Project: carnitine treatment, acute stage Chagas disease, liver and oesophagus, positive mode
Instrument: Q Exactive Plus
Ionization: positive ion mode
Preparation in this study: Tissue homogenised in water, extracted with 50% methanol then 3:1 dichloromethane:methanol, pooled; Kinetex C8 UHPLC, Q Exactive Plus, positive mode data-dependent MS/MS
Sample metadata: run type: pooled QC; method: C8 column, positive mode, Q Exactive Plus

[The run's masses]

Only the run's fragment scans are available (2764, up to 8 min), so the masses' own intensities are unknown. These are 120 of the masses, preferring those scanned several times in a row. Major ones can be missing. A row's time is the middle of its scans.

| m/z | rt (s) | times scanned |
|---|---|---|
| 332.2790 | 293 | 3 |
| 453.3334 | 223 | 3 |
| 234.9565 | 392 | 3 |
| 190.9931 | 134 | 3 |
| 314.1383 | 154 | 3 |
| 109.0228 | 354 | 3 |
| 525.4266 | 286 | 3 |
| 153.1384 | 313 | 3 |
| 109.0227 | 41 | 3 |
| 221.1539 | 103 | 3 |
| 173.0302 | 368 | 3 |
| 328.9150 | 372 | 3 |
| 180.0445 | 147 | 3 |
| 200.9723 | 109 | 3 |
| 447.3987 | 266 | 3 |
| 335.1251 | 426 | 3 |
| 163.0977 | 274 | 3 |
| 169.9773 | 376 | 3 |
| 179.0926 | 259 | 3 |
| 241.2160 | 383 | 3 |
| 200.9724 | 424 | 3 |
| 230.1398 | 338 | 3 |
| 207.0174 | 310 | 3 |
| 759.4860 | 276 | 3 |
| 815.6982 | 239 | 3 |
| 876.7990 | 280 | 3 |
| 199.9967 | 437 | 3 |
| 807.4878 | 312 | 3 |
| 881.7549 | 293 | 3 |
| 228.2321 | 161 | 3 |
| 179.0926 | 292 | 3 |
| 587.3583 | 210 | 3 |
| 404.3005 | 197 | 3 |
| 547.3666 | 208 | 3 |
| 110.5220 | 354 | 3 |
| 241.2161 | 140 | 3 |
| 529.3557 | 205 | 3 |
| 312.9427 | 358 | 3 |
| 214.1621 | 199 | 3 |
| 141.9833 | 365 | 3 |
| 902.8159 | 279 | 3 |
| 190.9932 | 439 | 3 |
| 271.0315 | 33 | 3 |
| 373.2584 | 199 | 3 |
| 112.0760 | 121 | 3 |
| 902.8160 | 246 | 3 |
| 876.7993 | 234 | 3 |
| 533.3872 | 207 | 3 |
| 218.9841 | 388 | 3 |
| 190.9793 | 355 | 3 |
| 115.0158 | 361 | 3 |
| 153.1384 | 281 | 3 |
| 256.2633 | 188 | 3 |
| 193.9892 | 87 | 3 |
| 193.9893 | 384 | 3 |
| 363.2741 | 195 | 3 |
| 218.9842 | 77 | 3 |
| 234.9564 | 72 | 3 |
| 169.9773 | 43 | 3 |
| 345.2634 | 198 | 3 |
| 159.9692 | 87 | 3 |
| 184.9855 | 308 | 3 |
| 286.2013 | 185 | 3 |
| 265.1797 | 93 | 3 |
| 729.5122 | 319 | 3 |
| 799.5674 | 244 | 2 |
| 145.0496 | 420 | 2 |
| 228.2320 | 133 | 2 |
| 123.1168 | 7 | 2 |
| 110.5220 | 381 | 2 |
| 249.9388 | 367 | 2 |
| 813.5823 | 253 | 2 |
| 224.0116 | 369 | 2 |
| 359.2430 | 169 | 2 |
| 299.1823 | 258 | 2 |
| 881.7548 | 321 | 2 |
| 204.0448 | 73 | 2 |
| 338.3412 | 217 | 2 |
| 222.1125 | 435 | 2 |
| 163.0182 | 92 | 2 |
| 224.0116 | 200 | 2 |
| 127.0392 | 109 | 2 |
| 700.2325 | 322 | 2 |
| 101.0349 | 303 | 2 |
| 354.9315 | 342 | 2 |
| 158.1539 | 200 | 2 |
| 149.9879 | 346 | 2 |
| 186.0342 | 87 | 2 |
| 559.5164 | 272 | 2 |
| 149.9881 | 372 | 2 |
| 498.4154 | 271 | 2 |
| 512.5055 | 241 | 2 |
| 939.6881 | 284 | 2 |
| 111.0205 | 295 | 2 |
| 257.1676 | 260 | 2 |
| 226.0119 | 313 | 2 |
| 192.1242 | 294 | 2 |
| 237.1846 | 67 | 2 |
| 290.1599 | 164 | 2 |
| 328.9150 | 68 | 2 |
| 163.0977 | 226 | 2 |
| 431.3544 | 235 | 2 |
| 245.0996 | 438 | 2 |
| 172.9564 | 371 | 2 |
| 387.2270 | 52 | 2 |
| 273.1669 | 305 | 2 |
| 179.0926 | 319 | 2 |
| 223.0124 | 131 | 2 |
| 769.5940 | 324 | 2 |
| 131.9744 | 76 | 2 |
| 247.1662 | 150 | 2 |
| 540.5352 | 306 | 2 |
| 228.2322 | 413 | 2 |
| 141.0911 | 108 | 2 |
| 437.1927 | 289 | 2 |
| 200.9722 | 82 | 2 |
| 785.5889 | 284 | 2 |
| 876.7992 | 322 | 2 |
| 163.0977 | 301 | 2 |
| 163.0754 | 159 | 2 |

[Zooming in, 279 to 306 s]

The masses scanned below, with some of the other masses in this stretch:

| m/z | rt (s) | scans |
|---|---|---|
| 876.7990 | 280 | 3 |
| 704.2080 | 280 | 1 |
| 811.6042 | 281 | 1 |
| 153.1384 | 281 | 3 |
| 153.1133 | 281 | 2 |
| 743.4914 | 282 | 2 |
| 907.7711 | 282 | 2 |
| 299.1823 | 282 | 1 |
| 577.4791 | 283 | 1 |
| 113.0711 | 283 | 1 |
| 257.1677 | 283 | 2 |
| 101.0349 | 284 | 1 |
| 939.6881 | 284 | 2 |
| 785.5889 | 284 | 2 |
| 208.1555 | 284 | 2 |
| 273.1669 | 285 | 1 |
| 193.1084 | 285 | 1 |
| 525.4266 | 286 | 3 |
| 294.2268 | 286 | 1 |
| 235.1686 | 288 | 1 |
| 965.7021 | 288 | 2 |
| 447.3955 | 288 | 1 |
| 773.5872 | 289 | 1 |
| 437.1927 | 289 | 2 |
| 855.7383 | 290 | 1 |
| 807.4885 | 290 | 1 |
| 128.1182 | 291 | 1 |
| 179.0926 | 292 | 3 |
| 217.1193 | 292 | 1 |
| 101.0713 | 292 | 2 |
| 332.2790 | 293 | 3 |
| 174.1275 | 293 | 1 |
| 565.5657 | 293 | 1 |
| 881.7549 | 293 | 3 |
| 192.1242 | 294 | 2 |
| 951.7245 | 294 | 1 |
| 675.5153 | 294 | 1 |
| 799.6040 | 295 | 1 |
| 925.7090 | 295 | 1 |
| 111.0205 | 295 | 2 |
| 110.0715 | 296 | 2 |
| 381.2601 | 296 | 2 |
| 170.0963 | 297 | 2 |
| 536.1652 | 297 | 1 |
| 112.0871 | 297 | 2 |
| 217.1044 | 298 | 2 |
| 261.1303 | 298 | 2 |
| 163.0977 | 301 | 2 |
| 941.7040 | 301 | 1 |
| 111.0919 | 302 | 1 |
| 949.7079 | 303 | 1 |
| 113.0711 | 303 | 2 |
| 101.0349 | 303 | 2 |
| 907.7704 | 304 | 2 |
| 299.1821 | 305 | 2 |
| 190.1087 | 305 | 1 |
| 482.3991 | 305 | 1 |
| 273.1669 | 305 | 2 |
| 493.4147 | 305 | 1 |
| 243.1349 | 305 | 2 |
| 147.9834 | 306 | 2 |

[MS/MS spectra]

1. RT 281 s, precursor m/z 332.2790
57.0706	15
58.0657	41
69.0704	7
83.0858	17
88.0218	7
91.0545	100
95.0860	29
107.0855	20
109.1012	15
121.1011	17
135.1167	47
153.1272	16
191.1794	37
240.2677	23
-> Tentative composition C18H38NO4+. The call may need more than this one scan. Estimated probability 0.59.
Peak formulas, by exact mass: 240.2677 = C16H34N+ | 153.1272 = C10H17O+ | 135.1167 = C10H15+ | 121.1011 = C9H13+ | 109.1012 = C8H13+ | 107.0855 = C8H11+ | 95.0860 = C7H11+ | 91.0545 = C7H7+ | 83.0858 = C6H11+ | 69.0704 = C5H9+ | 57.0706 = C4H9+

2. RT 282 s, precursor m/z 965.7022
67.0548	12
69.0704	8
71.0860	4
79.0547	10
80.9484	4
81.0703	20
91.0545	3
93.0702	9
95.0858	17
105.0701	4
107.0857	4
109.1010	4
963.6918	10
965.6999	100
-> Tentative composition C61H98KO6+.
Peak formulas, by exact mass: 965.6999 = C61H98KO6+ (precursor) | 109.1010 = C8H13+ | 107.0857 = C8H11+ | 105.0701 = C8H9+ | 95.0858 = C7H11+ | 93.0702 = C7H9+ | 91.0545 = C7H7+ | 81.0703 = C6H9+ | 79.0547 = C6H7+ | 71.0860 = C5H11+ | 69.0704 = C5H9+ | 67.0548 = C5H7+

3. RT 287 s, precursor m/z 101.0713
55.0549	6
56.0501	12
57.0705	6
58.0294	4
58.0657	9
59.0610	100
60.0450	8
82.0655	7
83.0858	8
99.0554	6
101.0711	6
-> Likely formula C4H8N2O ([M+H]+, ion C4H9N2O+). Estimated probability 0.81.
Peak formulas, by exact mass: 101.0711 = C4H9N2O+ (precursor) | 60.0450 = C2H6NO+ | 59.0610 = C2H7N2+ | 58.0657 = C3H8N+ | 58.0294 = C2H4NO+ | 56.0501 = C3H6N+

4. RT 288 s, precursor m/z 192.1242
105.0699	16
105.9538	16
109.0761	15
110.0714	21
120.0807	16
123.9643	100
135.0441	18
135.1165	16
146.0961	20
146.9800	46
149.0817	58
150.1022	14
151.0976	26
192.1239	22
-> Tentative composition C9H14N5+.

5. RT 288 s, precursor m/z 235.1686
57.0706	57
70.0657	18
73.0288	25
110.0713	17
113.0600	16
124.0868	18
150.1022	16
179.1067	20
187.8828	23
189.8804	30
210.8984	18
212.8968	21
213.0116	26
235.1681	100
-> Precursor loses C4H8 to 179.1067. Small ions: 113.0600 C6H9O2+, 73.0288 C3H5O2+, 70.0657 C4H8N+, 57.0706 C4H9+. Commonly read as 70.0657 (proline immonium), though other structures fit.

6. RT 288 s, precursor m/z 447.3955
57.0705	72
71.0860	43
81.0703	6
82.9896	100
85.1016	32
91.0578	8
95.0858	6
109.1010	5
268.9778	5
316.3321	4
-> Likely formula C26H55O3P ([M+H]+, ion C26H56O3P+). Estimated probability 0.87.
Peak formulas, by exact mass: 109.1010 = C8H13+ | 95.0858 = C7H11+ | 85.1016 = C6H13+ | 82.9896 = H4O3P+ | 81.0703 = C6H9+ | 71.0860 = C5H11+ | 57.0705 = C4H9+

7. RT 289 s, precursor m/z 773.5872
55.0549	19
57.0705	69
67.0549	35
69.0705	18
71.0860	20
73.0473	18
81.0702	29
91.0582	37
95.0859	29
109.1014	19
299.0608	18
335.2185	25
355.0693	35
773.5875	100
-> Small ions: 109.1014 C8H13+, 95.0859 C7H11+, 81.0702 C6H9+, 71.0860 C5H11+, 69.0705 C5H9+, 67.0549 C5H7+, 57.0705 C4H9+, 55.0549 C4H7+.

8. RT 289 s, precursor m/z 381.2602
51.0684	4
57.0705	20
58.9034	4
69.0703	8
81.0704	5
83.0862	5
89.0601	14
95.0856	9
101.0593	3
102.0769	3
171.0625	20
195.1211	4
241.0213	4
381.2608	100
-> Tentative composition C20H38NaO5+. Another ion of the same compound would help confirm this. Estimated probability 0.75.
Peak formulas, by exact mass: 381.2608 = C20H38NaO5+ (precursor) | 171.0625 = C6H12NaO4+ | 101.0593 = C5H9O2+ | 95.0856 = C7H11+ | 83.0862 = C6H11+ | 81.0704 = C6H9+ | 69.0703 = C5H9+ | 57.0705 = C4H9+

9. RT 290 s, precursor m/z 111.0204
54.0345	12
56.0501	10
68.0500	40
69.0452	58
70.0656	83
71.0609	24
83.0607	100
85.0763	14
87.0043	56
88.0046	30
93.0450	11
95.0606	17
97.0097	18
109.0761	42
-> Not annotated.

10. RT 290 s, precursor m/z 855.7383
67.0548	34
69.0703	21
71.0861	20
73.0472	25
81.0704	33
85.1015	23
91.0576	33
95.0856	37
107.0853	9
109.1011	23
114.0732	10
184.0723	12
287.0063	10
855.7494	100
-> Small ions: 109.1011 C8H13+, 107.0853 C8H11+, 95.0856 C7H11+, 85.1015 C6H13+, 81.0704 C6H9+, 71.0861 C5H11+, 69.0703 C5H9+, 67.0548 C5H7+.

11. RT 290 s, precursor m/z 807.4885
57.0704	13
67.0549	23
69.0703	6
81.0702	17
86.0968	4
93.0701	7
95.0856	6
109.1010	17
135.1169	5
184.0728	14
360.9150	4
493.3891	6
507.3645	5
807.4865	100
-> Small ions: 135.1169 C10H15+, 109.1010 C8H13+, 95.0856 C7H11+, 93.0701 C7H9+, 86.0968 C5H12N+, 81.0702 C6H9+, 69.0703 C5H9+, 67.0549 C5H7+, 57.0704 C4H9+.

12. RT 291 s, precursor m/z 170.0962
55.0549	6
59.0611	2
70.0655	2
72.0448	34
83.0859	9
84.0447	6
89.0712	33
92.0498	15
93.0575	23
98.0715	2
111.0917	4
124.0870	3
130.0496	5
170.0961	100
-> Composition C12H12N+; not identified further.

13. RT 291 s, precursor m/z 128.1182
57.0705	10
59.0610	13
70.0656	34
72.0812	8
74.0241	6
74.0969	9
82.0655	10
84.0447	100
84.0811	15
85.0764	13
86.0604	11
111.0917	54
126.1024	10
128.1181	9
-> Composition C6H14N3+; not identified further. Estimated probability 0.99.
Peak formulas, by exact mass: 128.1181 = C6H14N3+ (precursor) | 111.0917 = C6H11N2+ | 85.0764 = C4H9N2+ | 84.0811 = C5H10N+ | 82.0655 = C5H8N+ | 74.0969 = C4H12N+ | 72.0812 = C4H10N+ | 70.0656 = C4H8N+ | 59.0610 = C2H7N2+ | 57.0705 = C4H9+

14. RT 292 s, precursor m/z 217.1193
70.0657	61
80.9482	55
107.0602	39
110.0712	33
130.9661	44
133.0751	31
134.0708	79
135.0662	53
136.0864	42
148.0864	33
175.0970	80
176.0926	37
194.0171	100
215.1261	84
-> Tentative composition C10H13N6+. Estimated probability 0.53.
Peak formulas, by exact mass: 176.0926 = C8H10N5+ | 175.0970 = C9H11N4+ | 148.0864 = C8H10N3+ | 136.0864 = C7H10N3+ | 135.0662 = C6H7N4+ | 134.0708 = C7H8N3+ | 133.0751 = C8H9N2+ | 110.0712 = C5H8N3+ | 107.0602 = C6H7N2+ | 70.0657 = C4H8N+

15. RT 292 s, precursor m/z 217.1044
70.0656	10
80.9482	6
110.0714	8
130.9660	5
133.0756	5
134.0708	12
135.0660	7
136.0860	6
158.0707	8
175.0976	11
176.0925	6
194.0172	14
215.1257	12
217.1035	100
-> Small ions: 134.0708 C7H8N3+, 133.0756 C8H9N2+.

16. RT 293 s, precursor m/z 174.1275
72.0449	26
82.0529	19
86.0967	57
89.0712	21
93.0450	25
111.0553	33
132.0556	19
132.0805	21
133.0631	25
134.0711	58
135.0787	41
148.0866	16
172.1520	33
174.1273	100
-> Tentative composition C12H16N+. Some main peaks are unassigned, so the spectrum may be mixed.

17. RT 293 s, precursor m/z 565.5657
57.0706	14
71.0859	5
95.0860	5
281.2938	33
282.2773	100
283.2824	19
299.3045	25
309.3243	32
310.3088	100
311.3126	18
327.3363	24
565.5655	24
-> Tentative composition C36H73N2O2+. Another ion of the same compound would help confirm this.

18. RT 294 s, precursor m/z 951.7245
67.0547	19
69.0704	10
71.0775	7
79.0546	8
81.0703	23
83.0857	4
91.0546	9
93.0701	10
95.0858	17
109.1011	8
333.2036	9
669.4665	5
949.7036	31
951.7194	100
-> Small ions: 109.1011 C8H13+, 95.0858 C7H11+, 93.0701 C7H9+, 91.0546 C7H7+, 83.0857 C6H11+, 81.0703 C6H9+, 79.0546 C6H7+, 69.0704 C5H9+, 67.0547 C5H7+. Commonly read as 91.0546 (benzyl or tropylium), though other structures fit.

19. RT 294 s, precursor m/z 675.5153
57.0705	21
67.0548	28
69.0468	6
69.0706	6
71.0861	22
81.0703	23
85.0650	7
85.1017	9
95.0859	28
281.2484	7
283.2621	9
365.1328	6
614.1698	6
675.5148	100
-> Small ions: 95.0859 C7H11+, 85.1017 C6H13+, 85.0650 C5H9O+, 81.0703 C6H9+, 71.0861 C5H11+, 69.0706 C5H9+, 67.0548 C5H7+, 57.0705 C4H9+.

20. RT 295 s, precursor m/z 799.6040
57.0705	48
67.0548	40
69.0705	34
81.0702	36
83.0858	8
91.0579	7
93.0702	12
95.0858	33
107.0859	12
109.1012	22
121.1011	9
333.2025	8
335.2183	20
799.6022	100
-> Small ions: 121.1011 C9H13+, 109.1012 C8H13+, 107.0859 C8H11+, 95.0858 C7H11+, 93.0702 C7H9+, 83.0858 C6H11+, 81.0702 C6H9+, 69.0705 C5H9+, 67.0548 C5H7+, 57.0705 C4H9+.

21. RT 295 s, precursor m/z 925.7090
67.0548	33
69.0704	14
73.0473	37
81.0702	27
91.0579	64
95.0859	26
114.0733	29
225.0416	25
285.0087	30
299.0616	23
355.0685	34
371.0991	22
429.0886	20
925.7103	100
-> Small ions: 95.0859 C7H11+, 81.0702 C6H9+, 69.0704 C5H9+, 67.0548 C5H7+.

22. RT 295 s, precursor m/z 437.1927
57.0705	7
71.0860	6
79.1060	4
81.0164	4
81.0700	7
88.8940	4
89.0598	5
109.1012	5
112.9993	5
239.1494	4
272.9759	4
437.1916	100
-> Tentative composition C24H30NaO6+. Estimated probability 0.74.
Peak formulas, by exact mass: 437.1916 = C24H30NaO6+ (precursor) | 239.1494 = C10H23O6+ | 109.1012 = C8H13+ | 81.0700 = C6H9+ | 71.0860 = C5H11+ | 57.0705 = C4H9+

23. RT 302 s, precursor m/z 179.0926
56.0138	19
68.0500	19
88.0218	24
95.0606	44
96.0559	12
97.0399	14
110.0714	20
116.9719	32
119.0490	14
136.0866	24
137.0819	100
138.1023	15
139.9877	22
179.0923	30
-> Likely formula C8H10N4O ([M+H]+, ion C8H11N4O+). Estimated probability 0.82.
Peak formulas, by exact mass: 179.0923 = C8H11N4O+ (precursor) | 137.0819 = C6H9N4+ | 136.0866 = C7H10N3+ | 110.0714 = C5H8N3+ | 97.0399 = C4H5N2O+ | 96.0559 = C4H6N3+ | 95.0606 = C5H7N2+ | 68.0500 = C4H6N+ | 56.0138 = C2H2NO+

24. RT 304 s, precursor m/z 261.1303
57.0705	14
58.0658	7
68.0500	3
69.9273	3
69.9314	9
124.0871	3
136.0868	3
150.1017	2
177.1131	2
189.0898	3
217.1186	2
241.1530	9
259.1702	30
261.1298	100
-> Tentative composition C10H22NaO6+. Another ion of the same compound would help confirm this.

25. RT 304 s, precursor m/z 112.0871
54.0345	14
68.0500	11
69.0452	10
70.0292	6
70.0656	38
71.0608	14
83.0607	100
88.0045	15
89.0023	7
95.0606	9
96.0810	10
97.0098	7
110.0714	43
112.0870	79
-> Likely formula C5H9N3 ([M+H]+, ion C5H10N3+). Estimated probability 0.91.
Peak formulas, by exact mass: 112.0870 = C5H10N3+ (precursor) | 95.0606 = C5H7N2+ | 83.0607 = C4H7N2+ | 71.0608 = C3H7N2+ | 70.0656 = C4H8N+ | 69.0452 = C3H5N2+ | 68.0500 = C4H6N+ | 54.0345 = C3H4N+

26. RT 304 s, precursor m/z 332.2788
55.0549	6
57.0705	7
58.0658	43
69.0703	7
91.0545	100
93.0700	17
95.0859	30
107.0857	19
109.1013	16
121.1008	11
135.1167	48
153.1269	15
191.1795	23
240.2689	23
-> Tentative formulas, best first: C18H38NO4+, score 0.83. Assuming C18H38NO4+: peaks explained: 240.2689 C16H34N+, 153.1269 C10H17O+, 135.1167 C10H15+, 121.1008 C9H13+, 109.1013 C8H13+, 107.0857 C8H11+, 95.0859 C7H11+, 93.0700 C7H9+, 91.0545 C7H7+, 69.0703 C5H9+, 57.0705 C4H9+, 55.0549 C4H7+.

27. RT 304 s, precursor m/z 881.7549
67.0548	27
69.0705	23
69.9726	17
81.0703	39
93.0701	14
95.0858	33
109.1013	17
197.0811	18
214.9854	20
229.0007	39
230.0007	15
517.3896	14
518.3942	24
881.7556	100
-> Tentative composition C55H102NaO6+. Estimated probability 0.81. Class: Glycerolipids.
Peak formulas, by exact mass: 881.7556 = C55H102NaO6+ (precursor) | 517.3896 = C32H53O5+ | 197.0811 = C10H13O4+ | 109.1013 = C8H13+ | 95.0858 = C7H11+ | 93.0701 = C7H9+ | 81.0703 = C6H9+ | 69.0705 = C5H9+ | 67.0548 = C5H7+

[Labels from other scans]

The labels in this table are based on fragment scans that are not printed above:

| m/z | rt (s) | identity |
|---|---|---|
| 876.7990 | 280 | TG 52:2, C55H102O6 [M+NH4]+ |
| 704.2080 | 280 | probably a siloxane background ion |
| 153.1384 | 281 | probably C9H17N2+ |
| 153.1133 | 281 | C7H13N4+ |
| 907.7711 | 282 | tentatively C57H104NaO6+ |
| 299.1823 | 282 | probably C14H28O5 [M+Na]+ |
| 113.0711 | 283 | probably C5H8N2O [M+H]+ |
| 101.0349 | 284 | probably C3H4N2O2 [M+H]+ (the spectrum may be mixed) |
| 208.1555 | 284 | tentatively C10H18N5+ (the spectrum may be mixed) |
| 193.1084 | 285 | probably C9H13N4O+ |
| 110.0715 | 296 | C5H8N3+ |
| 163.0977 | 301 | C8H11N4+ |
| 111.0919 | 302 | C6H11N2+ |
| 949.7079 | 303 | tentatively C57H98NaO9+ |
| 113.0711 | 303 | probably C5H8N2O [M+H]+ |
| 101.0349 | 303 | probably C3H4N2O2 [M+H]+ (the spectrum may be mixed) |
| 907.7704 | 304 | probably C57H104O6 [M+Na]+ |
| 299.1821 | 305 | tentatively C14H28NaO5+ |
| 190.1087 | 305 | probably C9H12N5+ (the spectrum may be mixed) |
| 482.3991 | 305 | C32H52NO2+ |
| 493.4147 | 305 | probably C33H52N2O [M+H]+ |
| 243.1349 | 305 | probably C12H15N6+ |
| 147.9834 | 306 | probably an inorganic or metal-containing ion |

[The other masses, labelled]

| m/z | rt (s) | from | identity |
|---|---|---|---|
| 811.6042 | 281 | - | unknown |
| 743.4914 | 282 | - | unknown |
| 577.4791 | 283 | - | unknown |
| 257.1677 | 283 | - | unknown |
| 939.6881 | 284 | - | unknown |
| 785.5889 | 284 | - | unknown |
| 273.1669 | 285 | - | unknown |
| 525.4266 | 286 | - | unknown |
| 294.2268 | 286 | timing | probably [M+NH4]+ of the molecule that gives 299.1823 (C14H28O5) |
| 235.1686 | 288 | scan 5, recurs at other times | unknown (perhaps background, or a peak's tail) |
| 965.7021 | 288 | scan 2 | tentatively C61H98KO6+ |
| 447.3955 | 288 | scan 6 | probably C26H55O3P [M+H]+ |
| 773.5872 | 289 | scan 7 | unknown |
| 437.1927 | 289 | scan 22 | tentatively C24H30NaO6+ |
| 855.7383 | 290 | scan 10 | unknown |
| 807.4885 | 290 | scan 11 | unknown |
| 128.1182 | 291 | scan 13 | C6H14N3+ |
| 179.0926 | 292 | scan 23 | probably C8H10N4O [M+H]+ |
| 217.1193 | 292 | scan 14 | tentatively C10H13N6+ |
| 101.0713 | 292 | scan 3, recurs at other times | probably C4H8N2O [M+H]+ (perhaps background, or a peak's tail) |
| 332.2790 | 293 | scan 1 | tentatively C18H38NO4+ |
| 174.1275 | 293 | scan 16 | tentatively C12H16N+ (the spectrum may be mixed) |
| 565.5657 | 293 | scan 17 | tentatively C36H73N2O2+ |
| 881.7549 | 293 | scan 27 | tentatively C55H102NaO6+ |
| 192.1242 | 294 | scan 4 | tentatively C9H14N5+ |
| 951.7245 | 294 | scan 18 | unknown |
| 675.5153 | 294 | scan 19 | unknown |
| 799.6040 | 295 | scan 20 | unknown |
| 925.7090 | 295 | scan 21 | unknown |
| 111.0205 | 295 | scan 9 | unknown |
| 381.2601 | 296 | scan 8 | tentatively C20H38NaO5+ |
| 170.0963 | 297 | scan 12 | probably C12H12N+ |
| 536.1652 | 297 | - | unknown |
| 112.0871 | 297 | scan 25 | probably C5H9N3 [M+H]+ |
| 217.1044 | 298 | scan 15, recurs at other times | unknown (perhaps background, or a peak's tail) |
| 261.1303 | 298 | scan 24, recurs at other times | tentatively C10H22NaO6+ (perhaps background, or a peak's tail) |
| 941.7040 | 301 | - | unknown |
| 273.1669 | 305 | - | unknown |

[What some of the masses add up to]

- At 282 s, 2 masses probably come from one molecule, C14H28O5: 299.1823 [M+Na]+ and 294.2268 [M+NH4]+.